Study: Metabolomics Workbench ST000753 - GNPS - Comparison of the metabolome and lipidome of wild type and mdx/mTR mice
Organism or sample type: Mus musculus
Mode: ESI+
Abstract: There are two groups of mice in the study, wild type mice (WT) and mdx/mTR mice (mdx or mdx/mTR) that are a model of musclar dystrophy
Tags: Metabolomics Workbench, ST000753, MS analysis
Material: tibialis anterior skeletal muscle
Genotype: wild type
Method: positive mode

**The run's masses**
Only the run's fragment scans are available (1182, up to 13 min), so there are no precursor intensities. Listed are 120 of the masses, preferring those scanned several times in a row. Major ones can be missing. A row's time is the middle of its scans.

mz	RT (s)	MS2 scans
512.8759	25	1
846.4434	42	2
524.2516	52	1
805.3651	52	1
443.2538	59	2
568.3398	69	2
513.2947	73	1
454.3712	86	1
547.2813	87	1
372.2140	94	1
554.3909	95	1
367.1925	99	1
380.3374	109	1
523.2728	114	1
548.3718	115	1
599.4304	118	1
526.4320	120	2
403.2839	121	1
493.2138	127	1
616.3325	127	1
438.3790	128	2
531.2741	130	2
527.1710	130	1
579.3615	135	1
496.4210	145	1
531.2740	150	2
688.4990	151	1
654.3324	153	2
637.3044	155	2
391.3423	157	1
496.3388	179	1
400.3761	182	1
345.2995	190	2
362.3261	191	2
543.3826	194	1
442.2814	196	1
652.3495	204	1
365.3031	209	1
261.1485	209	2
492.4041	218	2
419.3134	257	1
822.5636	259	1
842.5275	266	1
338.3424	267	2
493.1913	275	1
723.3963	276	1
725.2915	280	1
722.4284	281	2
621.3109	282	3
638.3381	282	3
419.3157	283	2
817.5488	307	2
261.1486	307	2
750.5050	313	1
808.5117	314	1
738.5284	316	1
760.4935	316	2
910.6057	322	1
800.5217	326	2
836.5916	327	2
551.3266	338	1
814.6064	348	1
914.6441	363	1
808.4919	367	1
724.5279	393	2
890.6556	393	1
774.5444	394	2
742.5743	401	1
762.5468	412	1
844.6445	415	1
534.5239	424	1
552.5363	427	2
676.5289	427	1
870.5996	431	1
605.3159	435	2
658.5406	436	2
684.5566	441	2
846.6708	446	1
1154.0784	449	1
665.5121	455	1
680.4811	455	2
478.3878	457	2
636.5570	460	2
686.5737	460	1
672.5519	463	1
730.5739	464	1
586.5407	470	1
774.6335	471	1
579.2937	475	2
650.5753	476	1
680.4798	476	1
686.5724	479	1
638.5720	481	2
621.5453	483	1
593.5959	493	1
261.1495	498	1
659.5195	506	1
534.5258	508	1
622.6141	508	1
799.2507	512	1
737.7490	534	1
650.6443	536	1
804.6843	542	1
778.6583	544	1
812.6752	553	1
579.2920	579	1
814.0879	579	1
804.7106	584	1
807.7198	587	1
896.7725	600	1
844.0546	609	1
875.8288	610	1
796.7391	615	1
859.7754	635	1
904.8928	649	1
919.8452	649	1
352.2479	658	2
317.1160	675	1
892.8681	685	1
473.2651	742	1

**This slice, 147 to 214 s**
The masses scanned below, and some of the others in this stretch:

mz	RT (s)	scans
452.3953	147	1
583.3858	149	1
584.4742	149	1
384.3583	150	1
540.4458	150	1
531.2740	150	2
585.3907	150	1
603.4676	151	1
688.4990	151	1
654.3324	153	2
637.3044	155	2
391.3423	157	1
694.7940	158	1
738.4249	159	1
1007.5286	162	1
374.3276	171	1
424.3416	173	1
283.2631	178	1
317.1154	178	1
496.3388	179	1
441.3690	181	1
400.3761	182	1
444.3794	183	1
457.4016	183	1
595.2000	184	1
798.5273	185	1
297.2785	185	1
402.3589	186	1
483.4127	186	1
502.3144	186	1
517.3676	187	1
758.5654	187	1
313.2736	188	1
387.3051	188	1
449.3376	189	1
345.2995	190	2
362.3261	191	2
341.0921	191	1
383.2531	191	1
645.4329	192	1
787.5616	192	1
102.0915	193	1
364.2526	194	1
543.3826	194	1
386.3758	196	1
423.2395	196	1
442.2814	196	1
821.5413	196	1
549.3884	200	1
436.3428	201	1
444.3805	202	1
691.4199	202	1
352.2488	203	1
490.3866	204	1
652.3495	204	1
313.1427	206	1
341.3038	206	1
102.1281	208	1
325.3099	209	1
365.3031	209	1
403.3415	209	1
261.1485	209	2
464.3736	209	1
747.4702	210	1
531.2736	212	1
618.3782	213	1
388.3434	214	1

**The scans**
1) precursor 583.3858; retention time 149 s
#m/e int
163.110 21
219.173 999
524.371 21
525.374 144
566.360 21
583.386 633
Best ion formula, uncertain: C33H51N4O5+. Estimated probability 0.57.
Peak formulas, by exact mass: m/z 219.173 C15H23O+ | m/z 583.386 precursor
Ranked candidates for C33H47N3O5 [M+NH4]+: CC(C)(C)c1cc(Cn2c(=O)[nH]c(=O)n(Cc3cc(C(C)(C)C)c(O)c(C(C)(C)C)c3)c2=O)cc(C(C)(C)C)c1O, p=46% | something else, p=54%

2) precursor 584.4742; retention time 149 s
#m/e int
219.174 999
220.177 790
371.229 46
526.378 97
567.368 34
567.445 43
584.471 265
[M+NH4]+ of C30H62O9; a weak lead is CCCCCCCCCCCCCCOCCOCCOCCOCCOCCOCCOCCOCCO or something close to it. A better scan would help confirm this. Estimated probability 0.62.
Peak formulas, by exact mass: m/z 219.174 C15H23O+ | m/z 371.229 C16H35O9+ | m/z 567.445 C30H63O9+ (NH3 lost) | m/z 584.471 precursor

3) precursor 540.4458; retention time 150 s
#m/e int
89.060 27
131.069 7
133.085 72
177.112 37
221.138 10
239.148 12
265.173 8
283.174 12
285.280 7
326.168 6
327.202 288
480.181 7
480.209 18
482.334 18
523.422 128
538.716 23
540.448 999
C28H62NO8+; most likely C28H58O8 as [M+NH4]+. No structure assigned. Estimated probability 0.86.
Peak formulas, by exact mass: m/z 239.148 C10H23O6+ | m/z 283.174 C12H27O7+ | m/z 327.202 C14H31O8+ | m/z 523.422 C28H59O8+ (NH3 lost) | m/z 540.448 precursor
Ranked candidates for C28H58O8 [M+NH4]+: CCCCCCCCCCCCCCOCCOCCOCCOCCOCCOCCOCCO, p=26% | CCCCCCCCCCCCC(C)OCCOCCOCCOCCOCCOCCOCCO (in silico), p=6% | something else, p=68%

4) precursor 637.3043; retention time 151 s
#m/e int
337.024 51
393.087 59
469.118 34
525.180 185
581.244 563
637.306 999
Best ion formula, uncertain: C33H51O8P2+. Another ion of the same compound would help confirm this. Estimated probability 0.65.
Peak formulas, by exact mass: m/z 393.087 C15H23O8P2+ | m/z 469.118 C21H27O8P2+ | m/z 525.180 C25H35O8P2+ | m/z 581.244 C29H43O8P2+ (C4H8 lost) | m/z 637.306 precursor

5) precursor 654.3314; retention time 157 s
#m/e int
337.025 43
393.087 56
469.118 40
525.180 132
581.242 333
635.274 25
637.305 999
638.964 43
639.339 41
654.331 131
Tentatively CC(C)(C)c1ccc(OP2(=O)OCC3(CO2)COP(=O)(Oc2ccc(C(C)(C)C)cc2C(C)(C)C)OC3)c(C(C)(C)C)c1 (C33H50O8P2, [M+NH4]+). Estimated probability 0.63.
Peak formulas, by exact mass: m/z 393.087 C15H23O8P2+ | m/z 469.118 C21H27O8P2+ | m/z 525.180 C25H35O8P2+ | m/z 581.242 C29H43O8P2+ (C4H11N lost) | m/z 637.305 C33H51O8P2+ (NH3 lost) | m/z 654.331 precursor
Ranked candidates for C33H50O8P2 [M+NH4]+: CC(C)(C)c1ccc(OP2(=O)OCC3(CO2)COP(=O)(Oc2ccc(C(C)(C)C)cc2C(C)(C)C)OC3)c(C(C)(C)C)c1, p=63% | something else, p=37%

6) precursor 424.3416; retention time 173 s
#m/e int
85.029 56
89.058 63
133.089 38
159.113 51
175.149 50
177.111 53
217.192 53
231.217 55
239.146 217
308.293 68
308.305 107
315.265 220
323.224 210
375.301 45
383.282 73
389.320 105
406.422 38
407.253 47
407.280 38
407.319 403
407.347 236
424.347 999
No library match. No formula scored well. Small ions: 85.029 C4H5O2+.

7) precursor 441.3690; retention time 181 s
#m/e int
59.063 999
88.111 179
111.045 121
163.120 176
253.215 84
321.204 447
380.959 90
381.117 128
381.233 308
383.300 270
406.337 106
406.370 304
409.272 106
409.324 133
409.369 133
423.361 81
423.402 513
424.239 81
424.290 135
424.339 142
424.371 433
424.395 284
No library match. No formula scored well. Small ions: 111.045 C6H7O2+, 88.111 C5H14N+.

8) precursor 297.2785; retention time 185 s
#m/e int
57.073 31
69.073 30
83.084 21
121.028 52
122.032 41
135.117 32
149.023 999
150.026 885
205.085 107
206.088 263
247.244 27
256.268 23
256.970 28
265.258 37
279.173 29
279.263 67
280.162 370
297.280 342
Best ion formula, uncertain: C19H37O2+. This spectrum alone may not be enough to confirm it. Much of the strong signal is not assigned to this ion.

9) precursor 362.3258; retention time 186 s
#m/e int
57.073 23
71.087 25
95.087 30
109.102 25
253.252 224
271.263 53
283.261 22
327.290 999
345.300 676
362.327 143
Likely the lipid MG 17:0 (C20H40O4, [M+NH4]+). Estimated probability 0.83.
Peak formulas, by exact mass: m/z 253.252 C17H33O+ | m/z 271.263 C17H35O2+ (C3H9NO2 lost) | m/z 327.290 C20H39O3+ (H2O + NH3 lost) | m/z 345.300 C20H41O4+ (NH3 lost) | m/z 362.327 precursor

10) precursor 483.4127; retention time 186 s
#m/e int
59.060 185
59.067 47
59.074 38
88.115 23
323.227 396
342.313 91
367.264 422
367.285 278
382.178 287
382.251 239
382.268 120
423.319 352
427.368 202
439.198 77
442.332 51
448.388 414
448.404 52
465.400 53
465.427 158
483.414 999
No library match. No formula scored well. Mass differences fit H2O to 465.400. Small ions: 59.060 C2H7N2+.

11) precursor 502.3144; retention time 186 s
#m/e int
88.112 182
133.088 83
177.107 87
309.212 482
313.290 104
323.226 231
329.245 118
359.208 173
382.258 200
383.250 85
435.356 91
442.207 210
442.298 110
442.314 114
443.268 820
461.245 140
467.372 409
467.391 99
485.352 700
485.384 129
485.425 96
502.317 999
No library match. No formula scored well. Small ions: 88.112 C5H14N+.

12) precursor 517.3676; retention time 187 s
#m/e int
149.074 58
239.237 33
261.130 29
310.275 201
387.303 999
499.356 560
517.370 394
C27H53N2O5S+; most likely C27H52N2O5S as [M+H]+. No structure assigned. Estimated probability 0.95.
Peak formulas, by exact mass: m/z 149.074 C5H13N2OS+ | m/z 310.275 C19H36NO2+ | m/z 387.303 C21H43N2O2S+ | m/z 499.356 C27H51N2O4S+ (H2O lost) | m/z 517.370 precursor
Ranked candidates for C27H52N2O5S [M+H]+: CCCCCCCCCCCCCCCC(=O)SCCNC(=O)CCNC(=O)C(O)C(C)(C)CO (in silico), p=17% | something else, p=83%

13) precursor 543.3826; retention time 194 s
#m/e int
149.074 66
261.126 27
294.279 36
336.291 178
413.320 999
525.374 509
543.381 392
C29H55N2O5S+; most likely C29H54N2O5S as [M+H]+. No structure assigned. Estimated probability 0.95. Likely class: Fatty Acyls.
Peak formulas, by exact mass: m/z 149.074 C5H13N2OS+ | m/z 336.291 C21H38NO2+ | m/z 413.320 C23H45N2O2S+ | m/z 525.374 C29H53N2O4S+ (H2O lost) | m/z 543.381 precursor
Ranked candidates for C29H54N2O5S [M+H]+: CCCCCCCCC=CCCCCCCCC(=O)SCCNC(=O)CCNC(=O)C(O)C(C)(C)CO (in silico), p=17% | something else, p=83%

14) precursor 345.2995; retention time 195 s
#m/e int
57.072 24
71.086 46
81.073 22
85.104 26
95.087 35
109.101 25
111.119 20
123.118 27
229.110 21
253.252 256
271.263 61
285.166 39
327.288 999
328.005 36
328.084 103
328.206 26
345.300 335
Elutes with scan 9, and the two masses fit one molecule, C20H40O4, as [M+NH4]+ there and [M+H]+ here. A weak lead: MG 17:0, C20H40O4, [M+H]+. Estimated probability 0.62.
Peak formulas, by exact mass: m/z 71.086 C5H11+ | m/z 253.252 C17H33O+ (C3H8O3 lost) | m/z 271.263 C17H35O2+ (C3H6O2 lost) | m/z 327.288 C20H39O3+ (H2O lost) | m/z 345.300 precursor

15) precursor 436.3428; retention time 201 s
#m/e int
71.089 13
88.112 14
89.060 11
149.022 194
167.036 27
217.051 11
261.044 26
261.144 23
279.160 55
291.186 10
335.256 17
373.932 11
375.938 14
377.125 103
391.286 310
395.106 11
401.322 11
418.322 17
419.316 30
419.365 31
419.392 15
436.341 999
Best ion formula, uncertain: C26H46NO4+. A better scan would help confirm this. Estimated probability 0.72.
Peak formulas, by exact mass: m/z 279.160 C16H23O4+ | m/z 391.286 C24H39O4+ (C2H7N lost) | m/z 419.316 C26H43O4+ (NH3 lost) | m/z 436.341 precursor

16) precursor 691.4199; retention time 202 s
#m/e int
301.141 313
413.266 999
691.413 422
Ion formula C40H60NaO8+; adduct and structure open. Estimated probability 0.93.
Peak formulas, by exact mass: m/z 301.141 C16H22NaO4+ | m/z 413.266 C24H38NaO4+ | m/z 691.413 precursor

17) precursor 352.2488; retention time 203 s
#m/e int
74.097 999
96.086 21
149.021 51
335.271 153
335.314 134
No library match. Candidate ion formulas, none certain: C20H34NO4+ 0.62. Small ions: 74.097 C4H12N+.

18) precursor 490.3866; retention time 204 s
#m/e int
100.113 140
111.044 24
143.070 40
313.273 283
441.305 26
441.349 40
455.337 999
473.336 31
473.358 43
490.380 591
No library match. Candidate ion formulas, none certain: C25H52N3O6+ 0.17. Small ions: 100.113 C6H14N+.

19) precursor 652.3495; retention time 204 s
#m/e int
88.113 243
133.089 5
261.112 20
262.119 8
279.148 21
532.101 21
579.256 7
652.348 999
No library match. Candidate ion formulas, none certain: C37H50NO9+ 0.27. Small ions: 88.113 C5H14N+.

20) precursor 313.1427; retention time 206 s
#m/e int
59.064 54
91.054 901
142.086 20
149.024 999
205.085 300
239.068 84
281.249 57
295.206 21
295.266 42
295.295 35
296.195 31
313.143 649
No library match. Candidate ion formulas, none certain: C14H22ClN4O2+ 0.26. Small ions: 91.054 C7H7+. Commonly read as 91.054 (benzyl or tropylium), though other structures fit.

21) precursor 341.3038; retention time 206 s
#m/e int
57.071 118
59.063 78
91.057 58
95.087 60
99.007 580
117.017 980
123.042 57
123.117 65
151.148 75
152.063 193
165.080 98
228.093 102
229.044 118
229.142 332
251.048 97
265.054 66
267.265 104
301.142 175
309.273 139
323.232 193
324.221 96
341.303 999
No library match. No formula scored well. Small ions: 151.148 C11H19+, 123.117 C9H15+, 99.007 C4H3O3+, 57.071 C4H9+.

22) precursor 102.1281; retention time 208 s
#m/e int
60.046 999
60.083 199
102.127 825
Best ion formula, uncertain: C6H16N+.

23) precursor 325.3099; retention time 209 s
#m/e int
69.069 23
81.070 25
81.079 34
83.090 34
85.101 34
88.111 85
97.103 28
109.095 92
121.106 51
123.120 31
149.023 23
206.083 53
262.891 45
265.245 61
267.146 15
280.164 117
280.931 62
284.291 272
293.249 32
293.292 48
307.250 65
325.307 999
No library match. No formula scored well. Small ions: 88.111 C5H14N+, 85.101 C6H13+, 81.070 C6H9+, 69.069 C5H9+.

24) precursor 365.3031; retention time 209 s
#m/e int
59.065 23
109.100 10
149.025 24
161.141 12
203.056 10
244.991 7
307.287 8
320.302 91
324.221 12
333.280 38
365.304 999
Best ion formula, uncertain: C21H42NaO3+. Another ion of the same compound would help confirm this.

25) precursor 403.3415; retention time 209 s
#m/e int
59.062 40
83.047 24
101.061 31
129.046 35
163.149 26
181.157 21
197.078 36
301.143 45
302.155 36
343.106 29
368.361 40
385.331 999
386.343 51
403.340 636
C23H47O5+; most likely C23H46O5 as [M+H]+. No structure assigned. A better scan would help confirm this. Estimated probability 0.88.
Peak formulas, by exact mass: m/z 385.331 C23H45O4+ (H2O lost) | m/z 403.340 precursor
Ranked candidates for C23H46O5 [M+H]+: [3-hydroxy-2,2-bis(hydroxymethyl)propyl] octadecanoate, CCCCCCCCCCCCCCCCCC(=O)OCC(CO)(CO)CO, p=17% | [2-hydroxy-3-(2-hydroxyethoxy)propyl] octadecanoate, CCCCCCCCCCCCCCCCCC(=O)OCC(O)COCCO, p=4% | CC(C)CCCCCCCCCCCCCCC(=O)OCC(CO)(CO)CO, p=4% | something else, p=75%

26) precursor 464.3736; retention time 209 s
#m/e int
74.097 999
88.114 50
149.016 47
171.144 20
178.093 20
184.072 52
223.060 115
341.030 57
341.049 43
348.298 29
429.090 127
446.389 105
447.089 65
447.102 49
Best ion formula, uncertain: C28H50NO4+. A better scan would help confirm this. Estimated probability 0.69.
Peak formulas, by exact mass: m/z 74.097 C4H12N+

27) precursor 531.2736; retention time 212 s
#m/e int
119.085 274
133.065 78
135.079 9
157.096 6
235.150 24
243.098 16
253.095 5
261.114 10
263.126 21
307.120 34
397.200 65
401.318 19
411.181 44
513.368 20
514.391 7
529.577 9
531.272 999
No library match. Candidate ion formulas, none certain: C25H43N2O8S+ 0.14. Small ions: 119.085 C9H11+.

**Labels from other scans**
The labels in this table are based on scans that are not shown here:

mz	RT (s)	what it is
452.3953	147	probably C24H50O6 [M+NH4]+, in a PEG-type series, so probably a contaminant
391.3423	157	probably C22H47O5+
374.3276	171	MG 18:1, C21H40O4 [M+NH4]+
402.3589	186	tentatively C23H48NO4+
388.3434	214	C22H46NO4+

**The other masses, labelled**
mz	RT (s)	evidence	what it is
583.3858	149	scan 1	tentatively C33H51N4O5+
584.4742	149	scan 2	tentatively CCCCCCCCCCCCCCOCCOCCOCCOCCOCCOCCOCCOCCO or an isomer, C30H62O9 [M+NH4]+, usually a lab contaminant
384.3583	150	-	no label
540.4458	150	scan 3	probably C28H58O8 [M+NH4]+, in a PEG-type series, so probably a contaminant
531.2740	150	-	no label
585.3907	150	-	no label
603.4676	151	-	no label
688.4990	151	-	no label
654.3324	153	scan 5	tentatively CC(C)(C)c1ccc(OP2(=O)OCC3(CO2)COP(=O)(Oc2ccc(C(C)(C)C)cc2C(C)(C)C)OC3)c(C(C)(C)C)c1, C33H50O8P2 [M+NH4]+, usually a lab contaminant
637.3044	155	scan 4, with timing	probably [M+H]+ of the molecule that gives 654.3324 (C33H50O8P2), usually a lab contaminant
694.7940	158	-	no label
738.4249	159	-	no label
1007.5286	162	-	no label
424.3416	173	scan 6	no label
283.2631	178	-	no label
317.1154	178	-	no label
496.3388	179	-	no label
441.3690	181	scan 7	no label
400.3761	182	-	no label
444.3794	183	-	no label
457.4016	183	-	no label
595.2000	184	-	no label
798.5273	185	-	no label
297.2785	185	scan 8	tentatively C19H37O2+ (the spectrum may be mixed)
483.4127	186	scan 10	no label
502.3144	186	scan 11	no label
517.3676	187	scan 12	probably C27H52N2O5S [M+H]+
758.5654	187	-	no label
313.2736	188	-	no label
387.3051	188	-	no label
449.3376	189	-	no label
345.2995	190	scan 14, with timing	probably [M+H]+ of the molecule that gives 362.3261 (likely MG 17:0)
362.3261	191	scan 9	likely MG 17:0, C20H40O4 [M+NH4]+
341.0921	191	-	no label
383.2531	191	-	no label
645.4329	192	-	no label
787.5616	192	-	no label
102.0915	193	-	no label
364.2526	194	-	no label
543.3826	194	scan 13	probably C29H54N2O5S [M+H]+
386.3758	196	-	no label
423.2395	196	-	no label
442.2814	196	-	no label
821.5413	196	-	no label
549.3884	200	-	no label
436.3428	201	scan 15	tentatively C26H46NO4+
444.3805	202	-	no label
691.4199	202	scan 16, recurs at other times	C40H60NaO8+ (perhaps background, or a peak's tail)
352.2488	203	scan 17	no label
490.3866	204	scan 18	no label
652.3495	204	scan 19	no label
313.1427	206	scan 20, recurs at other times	no label (perhaps background, or a peak's tail)
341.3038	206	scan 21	no label
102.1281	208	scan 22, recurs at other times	tentatively C6H16N+ (perhaps background, or a peak's tail)
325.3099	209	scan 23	no label
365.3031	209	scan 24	tentatively C21H42NaO3+
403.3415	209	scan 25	probably C23H46O5 [M+H]+
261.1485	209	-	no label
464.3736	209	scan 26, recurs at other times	tentatively C28H50NO4+ (perhaps background, or a peak's tail)
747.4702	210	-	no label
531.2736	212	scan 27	no label
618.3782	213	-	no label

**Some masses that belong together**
- At 153 s, 2 masses probably come from one molecule, tentatively CC(C)(C)c1ccc(OP2(=O)OCC3(CO2)COP(=O)(Oc2ccc(C(C)(C)C)cc2C(C)(C)C)OC3)c(C(C)(C)C)c1 (C33H50O8P2), usually a lab contaminant: 654.3324 [M+NH4]+ and 637.3044 [M+H]+.
- At 191 s, 2 masses probably come from one molecule, likely MG 17:0 (C20H40O4): 362.3261 [M+NH4]+ and 345.2995 [M+H]+.